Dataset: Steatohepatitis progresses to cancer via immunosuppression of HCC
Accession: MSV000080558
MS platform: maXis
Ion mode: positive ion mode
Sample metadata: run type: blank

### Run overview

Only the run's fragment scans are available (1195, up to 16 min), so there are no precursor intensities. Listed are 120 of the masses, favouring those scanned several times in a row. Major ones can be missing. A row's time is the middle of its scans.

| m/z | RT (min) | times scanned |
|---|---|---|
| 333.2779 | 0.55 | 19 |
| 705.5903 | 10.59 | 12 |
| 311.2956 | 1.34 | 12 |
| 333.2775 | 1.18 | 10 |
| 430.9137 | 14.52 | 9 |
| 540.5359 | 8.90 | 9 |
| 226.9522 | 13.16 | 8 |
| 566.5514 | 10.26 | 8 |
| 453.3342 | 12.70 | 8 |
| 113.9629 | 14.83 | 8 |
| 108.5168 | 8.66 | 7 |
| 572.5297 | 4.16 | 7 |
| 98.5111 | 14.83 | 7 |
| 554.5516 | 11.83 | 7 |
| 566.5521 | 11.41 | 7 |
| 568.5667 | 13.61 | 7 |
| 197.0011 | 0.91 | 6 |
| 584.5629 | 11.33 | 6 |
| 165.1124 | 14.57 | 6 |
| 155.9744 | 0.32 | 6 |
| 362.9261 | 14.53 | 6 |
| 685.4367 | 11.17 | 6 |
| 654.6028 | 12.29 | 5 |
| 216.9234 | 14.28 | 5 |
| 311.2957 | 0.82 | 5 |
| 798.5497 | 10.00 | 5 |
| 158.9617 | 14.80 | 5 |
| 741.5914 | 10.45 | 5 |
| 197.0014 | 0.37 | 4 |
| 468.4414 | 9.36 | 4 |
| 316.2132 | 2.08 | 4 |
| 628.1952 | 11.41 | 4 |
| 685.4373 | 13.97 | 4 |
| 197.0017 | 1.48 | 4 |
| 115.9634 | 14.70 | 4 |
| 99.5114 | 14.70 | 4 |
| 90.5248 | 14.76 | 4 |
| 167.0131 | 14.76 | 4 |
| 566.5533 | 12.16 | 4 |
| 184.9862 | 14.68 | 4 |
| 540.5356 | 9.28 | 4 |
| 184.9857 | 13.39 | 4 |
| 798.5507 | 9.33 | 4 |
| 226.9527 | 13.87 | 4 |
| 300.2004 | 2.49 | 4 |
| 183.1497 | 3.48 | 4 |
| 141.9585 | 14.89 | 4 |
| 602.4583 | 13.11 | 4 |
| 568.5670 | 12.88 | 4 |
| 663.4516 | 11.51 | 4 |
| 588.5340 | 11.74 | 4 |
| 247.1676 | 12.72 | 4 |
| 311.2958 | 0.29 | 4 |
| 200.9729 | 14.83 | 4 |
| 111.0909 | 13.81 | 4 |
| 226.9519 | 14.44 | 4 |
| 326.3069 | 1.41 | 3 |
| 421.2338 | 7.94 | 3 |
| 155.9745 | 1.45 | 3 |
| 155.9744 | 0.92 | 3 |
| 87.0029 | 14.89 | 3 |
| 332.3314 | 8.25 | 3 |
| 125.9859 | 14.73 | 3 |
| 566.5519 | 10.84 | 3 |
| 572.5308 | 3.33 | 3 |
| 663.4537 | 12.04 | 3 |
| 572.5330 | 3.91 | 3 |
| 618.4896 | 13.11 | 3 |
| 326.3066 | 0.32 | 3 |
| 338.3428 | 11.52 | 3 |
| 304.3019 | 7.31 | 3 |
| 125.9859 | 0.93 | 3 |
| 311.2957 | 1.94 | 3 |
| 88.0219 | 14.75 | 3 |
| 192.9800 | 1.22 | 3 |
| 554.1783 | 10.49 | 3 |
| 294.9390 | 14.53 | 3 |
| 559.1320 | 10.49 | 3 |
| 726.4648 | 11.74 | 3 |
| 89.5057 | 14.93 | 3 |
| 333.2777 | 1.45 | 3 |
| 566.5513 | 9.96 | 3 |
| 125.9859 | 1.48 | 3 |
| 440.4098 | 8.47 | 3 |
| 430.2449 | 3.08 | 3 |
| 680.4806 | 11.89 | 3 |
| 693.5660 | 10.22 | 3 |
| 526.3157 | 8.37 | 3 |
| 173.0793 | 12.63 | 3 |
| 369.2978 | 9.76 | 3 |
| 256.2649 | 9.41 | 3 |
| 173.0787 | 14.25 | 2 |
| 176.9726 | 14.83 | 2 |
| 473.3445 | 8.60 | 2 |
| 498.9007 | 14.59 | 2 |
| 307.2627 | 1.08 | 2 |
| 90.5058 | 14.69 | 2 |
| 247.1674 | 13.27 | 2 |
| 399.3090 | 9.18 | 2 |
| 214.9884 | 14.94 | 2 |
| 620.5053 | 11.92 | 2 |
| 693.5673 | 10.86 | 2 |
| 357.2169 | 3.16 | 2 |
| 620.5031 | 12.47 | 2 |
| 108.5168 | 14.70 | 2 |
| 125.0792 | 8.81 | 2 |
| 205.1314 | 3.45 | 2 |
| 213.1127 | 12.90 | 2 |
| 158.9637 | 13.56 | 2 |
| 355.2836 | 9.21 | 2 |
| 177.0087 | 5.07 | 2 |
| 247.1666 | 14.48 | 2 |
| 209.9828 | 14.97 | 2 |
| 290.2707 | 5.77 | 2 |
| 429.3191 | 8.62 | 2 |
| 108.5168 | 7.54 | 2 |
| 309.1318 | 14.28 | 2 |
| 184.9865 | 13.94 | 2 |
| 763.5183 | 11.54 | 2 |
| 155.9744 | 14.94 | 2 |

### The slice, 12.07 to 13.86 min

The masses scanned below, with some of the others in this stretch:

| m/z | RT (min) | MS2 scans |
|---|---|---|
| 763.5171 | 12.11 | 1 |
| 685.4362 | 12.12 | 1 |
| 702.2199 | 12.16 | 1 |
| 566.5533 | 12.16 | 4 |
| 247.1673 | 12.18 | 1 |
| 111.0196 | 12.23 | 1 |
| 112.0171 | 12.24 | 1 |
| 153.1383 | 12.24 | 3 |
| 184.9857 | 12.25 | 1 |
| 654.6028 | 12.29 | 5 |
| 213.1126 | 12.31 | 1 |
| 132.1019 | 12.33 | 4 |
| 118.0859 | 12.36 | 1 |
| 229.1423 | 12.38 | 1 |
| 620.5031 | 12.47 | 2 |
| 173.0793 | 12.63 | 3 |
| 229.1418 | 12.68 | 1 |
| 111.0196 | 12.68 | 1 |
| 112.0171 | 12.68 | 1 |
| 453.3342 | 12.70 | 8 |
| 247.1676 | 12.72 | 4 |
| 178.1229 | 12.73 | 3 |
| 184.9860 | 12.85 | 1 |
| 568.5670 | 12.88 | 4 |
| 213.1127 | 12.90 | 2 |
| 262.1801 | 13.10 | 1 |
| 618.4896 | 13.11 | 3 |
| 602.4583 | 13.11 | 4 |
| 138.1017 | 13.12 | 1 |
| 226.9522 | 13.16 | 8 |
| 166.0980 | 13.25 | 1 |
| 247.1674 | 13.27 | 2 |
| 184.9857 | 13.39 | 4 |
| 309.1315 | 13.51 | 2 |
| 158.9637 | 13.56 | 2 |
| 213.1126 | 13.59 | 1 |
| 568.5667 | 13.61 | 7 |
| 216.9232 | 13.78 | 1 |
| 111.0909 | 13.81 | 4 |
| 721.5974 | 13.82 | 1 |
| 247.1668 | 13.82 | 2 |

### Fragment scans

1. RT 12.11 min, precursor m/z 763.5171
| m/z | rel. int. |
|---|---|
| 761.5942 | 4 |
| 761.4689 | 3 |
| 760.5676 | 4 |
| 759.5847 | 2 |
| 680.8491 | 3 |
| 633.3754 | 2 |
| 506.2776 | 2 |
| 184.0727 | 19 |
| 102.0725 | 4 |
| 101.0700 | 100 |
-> Best ion formula, uncertain: C42H77NaO8P+. Another ion of the same compound would help confirm this. Some main peaks are unassigned, so the spectrum may be mixed.

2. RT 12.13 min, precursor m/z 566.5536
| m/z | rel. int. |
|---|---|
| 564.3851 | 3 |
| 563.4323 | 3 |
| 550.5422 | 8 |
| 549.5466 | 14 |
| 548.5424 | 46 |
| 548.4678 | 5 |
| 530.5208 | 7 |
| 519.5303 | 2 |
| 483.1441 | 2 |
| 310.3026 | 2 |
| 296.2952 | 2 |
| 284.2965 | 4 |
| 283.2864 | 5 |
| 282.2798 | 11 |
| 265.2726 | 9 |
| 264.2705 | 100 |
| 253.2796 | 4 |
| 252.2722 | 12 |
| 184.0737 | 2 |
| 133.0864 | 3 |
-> [M+H]+ of Cer 18:1;O2/18:0, C36H71NO3 (rule-based lipid annotation).
Assigned peaks:
- 264.2705 C18H34N+
- 282.2798 C18H36NO+
- 284.2965 C18H38NO+
- 548.5424 C36H70NO2+

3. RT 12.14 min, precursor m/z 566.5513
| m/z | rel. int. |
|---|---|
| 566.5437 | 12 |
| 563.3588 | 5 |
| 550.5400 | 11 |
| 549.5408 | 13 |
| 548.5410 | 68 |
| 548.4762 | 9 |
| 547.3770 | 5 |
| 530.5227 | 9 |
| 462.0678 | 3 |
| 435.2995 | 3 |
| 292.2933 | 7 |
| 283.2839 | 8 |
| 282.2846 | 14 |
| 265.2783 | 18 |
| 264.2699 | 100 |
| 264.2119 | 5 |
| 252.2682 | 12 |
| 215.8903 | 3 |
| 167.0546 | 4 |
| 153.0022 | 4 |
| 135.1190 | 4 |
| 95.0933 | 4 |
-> Likely formula C36H71NO3 ([M+H]+, ion C36H72NO3+). (p = 0.91). Likely class: Sphingolipids. A better scan would help confirm this.
Assigned peaks:
- 252.2682 C17H34N+
- 264.2699 C18H34N+
- 548.5410 C36H70NO2+
- 566.5437 C36H72NO3+ precursor

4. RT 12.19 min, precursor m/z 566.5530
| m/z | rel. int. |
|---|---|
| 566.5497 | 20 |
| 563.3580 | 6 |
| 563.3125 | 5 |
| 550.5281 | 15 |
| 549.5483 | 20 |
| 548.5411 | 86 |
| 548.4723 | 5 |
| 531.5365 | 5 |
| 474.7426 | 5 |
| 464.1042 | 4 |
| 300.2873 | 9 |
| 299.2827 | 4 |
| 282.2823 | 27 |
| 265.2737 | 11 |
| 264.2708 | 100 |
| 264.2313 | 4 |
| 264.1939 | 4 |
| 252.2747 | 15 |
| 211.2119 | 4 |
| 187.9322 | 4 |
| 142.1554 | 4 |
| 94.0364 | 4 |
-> Lipid: Cer 18:1;O2/18:0 (C36H71NO3, [M+H]+).
Assigned peaks:
- 264.2313 C17H30NO+
- 264.2708 C18H34N+
- 300.2873 C18H38NO2+
- 548.5411 C36H70NO2+
- 566.5497 C36H72NO3+ precursor

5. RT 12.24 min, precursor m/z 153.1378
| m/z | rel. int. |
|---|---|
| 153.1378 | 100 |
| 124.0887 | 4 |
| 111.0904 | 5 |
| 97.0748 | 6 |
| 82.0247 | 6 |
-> Composition C9H17N2+; not identified further. (p = 0.92).
Assigned peaks:
- 97.0748 C5H9N2+
- 111.0904 C6H11N2+
- 153.1378 C9H17N2+ precursor

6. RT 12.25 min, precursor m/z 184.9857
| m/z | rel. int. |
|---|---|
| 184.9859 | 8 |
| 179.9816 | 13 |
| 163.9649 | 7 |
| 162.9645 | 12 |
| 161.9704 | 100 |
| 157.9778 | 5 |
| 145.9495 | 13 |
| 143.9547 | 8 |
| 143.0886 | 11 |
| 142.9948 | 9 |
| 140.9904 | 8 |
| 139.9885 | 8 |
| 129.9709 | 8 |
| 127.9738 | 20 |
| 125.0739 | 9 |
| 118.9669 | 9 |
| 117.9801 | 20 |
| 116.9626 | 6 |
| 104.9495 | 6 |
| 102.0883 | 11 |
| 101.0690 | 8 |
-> Reads as inorganic or metal-containing ion. (p = 0.80)

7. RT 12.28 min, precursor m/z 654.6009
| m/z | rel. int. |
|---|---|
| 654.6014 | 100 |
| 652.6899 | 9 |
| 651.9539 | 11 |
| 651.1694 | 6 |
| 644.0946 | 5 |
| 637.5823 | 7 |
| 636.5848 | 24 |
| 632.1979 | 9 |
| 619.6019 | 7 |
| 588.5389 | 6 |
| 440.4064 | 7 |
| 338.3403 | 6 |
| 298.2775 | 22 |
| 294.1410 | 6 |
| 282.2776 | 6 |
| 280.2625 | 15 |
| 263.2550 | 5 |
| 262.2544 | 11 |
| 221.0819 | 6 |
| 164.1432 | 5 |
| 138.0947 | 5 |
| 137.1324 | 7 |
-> Best ion formula, uncertain: C40H80NO5+.

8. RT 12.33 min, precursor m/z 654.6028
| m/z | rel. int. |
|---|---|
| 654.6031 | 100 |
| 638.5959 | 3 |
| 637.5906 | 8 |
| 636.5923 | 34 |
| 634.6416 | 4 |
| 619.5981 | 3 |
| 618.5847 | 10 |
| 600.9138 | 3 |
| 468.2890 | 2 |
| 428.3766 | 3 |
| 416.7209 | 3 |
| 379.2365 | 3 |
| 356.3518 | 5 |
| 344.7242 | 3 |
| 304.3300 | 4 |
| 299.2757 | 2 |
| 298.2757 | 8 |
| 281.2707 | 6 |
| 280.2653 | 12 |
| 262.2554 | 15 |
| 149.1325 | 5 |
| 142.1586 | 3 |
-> Composition C40H80NO5+; not identified further. (p = 0.97).
Assigned peaks:
- 142.1586 C9H20N+
- 149.1325 C11H17+
- 262.2554 C18H32N+
- 280.2653 C18H34NO+
- 298.2757 C18H36NO2+
- 299.2757 C22H35+
- 356.3518 C22H46NO2+
- 428.3766 C25H50NO4+
- 618.5847 C40H76NO3+
- 636.5923 C40H78NO4+
- 654.6031 C40H80NO5+ precursor

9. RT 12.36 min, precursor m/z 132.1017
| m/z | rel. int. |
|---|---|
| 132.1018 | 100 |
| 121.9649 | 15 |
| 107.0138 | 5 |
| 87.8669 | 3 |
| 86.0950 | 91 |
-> Likely formula C6H13NO2 ([M+H]+, ion C6H14NO2+). (p = 0.94). Likely class: Carboxylic acids and derivatives.
Assigned peaks:
- 86.0950 C5H12N+
- 132.1018 C6H14NO2+ precursor
Ranked candidates for C6H13NO2 [M+H]+:
- Isoleucine, CCC(C)C(N)C(=O)O: 0.26
- Leucine, CC(C)CC(N)C(=O)O: 0.05
- other: 0.69

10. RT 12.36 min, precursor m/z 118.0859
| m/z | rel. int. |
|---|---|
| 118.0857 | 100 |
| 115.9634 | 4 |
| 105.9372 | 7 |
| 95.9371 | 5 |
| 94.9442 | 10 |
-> Best ion formula, uncertain: C5H12NO2+. A better scan would help confirm this.

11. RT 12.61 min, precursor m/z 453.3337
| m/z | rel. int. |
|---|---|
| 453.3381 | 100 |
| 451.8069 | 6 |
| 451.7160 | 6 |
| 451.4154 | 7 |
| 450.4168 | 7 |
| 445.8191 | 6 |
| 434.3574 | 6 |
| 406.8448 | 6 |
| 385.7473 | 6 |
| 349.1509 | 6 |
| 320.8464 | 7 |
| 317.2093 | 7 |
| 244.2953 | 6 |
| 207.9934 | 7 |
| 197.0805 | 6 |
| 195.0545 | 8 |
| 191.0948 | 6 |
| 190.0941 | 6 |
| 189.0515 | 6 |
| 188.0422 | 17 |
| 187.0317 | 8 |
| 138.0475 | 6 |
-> Best ion formula, uncertain: C30H45O3+. A better scan would help confirm this.

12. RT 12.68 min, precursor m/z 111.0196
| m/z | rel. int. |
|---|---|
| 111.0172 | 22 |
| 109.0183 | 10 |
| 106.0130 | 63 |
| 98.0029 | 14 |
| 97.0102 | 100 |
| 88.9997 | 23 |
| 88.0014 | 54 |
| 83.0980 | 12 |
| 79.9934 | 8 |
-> Best ion formula, uncertain: C2H8O3P+. A better scan would help confirm this. Some main peaks are unassigned, so the spectrum may be mixed.

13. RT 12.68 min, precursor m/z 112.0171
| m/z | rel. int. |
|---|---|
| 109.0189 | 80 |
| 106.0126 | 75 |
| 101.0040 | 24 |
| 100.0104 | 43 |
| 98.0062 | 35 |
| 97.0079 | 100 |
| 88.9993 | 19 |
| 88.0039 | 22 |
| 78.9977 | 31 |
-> Best ion formula, uncertain: CH7NO3P+. A better scan would help confirm this. Some main peaks are unassigned, so the spectrum may be mixed.

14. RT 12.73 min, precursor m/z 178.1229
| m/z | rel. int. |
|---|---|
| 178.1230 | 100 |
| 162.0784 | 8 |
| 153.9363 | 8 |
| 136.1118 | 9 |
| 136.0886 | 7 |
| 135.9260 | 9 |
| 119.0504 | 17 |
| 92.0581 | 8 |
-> Best ion formula, uncertain: C11H16NO+. A better scan would help confirm this.

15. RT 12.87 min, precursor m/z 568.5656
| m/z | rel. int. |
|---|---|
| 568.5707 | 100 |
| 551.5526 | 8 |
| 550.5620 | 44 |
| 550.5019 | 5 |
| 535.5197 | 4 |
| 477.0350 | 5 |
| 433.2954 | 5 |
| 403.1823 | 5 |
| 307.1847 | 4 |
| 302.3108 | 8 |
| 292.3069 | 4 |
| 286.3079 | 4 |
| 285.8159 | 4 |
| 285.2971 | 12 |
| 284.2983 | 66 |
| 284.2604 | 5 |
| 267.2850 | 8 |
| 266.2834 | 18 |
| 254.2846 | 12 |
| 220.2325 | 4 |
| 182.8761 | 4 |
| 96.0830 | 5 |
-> Composition C36H74NO3+; not identified further.

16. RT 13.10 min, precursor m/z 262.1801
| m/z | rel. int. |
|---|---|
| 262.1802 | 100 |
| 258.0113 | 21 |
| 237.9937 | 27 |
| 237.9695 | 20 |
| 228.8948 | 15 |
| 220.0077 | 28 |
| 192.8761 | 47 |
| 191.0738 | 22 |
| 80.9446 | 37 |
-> Best ion formula, uncertain: C16H24NO2+. A better scan would help confirm this.

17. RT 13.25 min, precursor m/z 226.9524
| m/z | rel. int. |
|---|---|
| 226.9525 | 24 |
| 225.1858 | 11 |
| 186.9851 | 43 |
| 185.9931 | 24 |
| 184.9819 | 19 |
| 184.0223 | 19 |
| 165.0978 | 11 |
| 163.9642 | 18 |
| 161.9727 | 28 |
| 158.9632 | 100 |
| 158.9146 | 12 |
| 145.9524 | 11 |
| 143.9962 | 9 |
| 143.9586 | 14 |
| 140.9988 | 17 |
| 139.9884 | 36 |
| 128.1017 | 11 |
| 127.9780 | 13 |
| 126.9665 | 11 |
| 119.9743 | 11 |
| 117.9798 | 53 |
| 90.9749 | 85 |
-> Reads as salt cluster ion. A better scan would help confirm this. (p = 0.78)

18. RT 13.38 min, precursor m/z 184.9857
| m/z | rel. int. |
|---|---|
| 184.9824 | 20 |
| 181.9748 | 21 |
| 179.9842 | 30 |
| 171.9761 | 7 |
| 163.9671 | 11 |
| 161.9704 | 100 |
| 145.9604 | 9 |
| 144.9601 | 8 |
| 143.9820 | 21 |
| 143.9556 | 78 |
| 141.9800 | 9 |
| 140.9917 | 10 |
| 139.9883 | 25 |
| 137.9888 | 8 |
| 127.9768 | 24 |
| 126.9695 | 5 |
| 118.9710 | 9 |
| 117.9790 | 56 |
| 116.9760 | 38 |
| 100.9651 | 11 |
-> Reads as inorganic or metal-containing ion. (p = 0.80)

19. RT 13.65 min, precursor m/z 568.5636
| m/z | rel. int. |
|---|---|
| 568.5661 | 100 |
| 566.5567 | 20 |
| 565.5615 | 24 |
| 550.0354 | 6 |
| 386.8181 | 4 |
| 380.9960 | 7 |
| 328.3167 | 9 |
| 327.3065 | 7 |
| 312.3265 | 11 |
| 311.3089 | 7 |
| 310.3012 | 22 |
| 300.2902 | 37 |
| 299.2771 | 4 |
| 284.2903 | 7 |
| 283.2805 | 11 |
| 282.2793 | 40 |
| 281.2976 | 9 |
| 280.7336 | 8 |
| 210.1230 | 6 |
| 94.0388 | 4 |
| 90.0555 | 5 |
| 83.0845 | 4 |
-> Best ion formula, uncertain: C36H74NO3+. A better scan would help confirm this.

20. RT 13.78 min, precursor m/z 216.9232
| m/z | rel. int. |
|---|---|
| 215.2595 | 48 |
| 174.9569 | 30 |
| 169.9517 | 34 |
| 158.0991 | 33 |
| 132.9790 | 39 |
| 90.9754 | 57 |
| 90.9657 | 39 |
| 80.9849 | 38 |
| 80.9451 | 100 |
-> Likely salt cluster ion: C2O2ClF3Na3+. A better scan would help confirm this. (p = 0.95)

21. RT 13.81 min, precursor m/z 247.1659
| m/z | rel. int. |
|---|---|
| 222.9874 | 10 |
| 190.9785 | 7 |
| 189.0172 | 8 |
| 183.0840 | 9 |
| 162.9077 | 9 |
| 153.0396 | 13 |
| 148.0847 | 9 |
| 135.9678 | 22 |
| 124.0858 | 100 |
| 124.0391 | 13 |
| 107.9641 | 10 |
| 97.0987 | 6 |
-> Best ion formula, uncertain: C11H23N2O4+. Some main peaks are unassigned, so the spectrum may be mixed.

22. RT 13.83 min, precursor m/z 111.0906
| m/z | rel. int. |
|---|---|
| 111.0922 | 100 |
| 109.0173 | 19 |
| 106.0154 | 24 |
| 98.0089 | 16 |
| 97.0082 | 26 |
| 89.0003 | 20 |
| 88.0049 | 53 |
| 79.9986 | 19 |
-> Best ion formula, uncertain: C6H11N2+. A better scan would help confirm this.

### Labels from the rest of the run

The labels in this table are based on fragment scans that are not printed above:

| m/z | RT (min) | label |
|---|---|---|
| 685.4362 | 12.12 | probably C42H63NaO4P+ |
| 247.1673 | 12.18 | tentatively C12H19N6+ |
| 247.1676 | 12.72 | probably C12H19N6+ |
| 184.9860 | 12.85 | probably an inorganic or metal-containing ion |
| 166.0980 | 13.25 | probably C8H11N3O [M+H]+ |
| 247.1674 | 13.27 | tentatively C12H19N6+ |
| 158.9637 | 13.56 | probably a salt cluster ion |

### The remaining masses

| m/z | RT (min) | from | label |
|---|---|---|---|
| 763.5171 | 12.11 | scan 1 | tentatively C42H77NaO8P+ (the spectrum may be mixed) |
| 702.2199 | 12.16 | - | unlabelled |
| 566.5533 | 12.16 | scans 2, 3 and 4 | Cer 18:1;O2/18:0, C36H71NO3 [M+H]+ |
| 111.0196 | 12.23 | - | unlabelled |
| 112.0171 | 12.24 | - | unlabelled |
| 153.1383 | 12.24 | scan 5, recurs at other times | C9H17N2+ (perhaps background, or a peak's tail) |
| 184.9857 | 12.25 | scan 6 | probably an inorganic or metal-containing ion |
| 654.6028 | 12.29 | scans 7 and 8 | tentatively C40H80NO5+ |
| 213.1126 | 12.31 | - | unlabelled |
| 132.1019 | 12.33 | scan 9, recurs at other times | probably C6H13NO2 [M+H]+ (perhaps background, or a peak's tail) |
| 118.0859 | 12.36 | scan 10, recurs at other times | tentatively C5H12NO2+ (perhaps background, or a peak's tail) |
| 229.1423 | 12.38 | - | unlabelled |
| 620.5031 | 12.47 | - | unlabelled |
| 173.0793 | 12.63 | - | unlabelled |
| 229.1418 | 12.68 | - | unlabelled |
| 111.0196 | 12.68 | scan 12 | tentatively C2H8O3P+ (the spectrum may be mixed) |
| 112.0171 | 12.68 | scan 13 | tentatively CH7NO3P+ (the spectrum may be mixed) |
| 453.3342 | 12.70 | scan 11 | tentatively C30H45O3+ |
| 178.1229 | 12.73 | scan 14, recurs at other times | tentatively C11H16NO+ (perhaps background, or a peak's tail) |
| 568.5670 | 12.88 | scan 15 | probably C36H74NO3+ |
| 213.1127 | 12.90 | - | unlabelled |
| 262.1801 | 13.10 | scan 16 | tentatively C16H24NO2+ |
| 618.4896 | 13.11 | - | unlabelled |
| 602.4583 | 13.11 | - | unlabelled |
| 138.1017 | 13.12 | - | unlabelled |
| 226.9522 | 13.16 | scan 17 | probably a salt cluster ion |
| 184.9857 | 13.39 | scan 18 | probably an inorganic or metal-containing ion |
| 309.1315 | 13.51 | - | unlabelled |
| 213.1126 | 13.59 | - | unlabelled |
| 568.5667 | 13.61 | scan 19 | tentatively C36H74NO3+ |
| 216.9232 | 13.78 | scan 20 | probably a salt cluster ion |
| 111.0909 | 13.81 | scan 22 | tentatively C6H11N2+ |
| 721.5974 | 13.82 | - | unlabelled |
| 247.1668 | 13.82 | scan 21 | tentatively C11H23N2O4+ (the spectrum may be mixed) |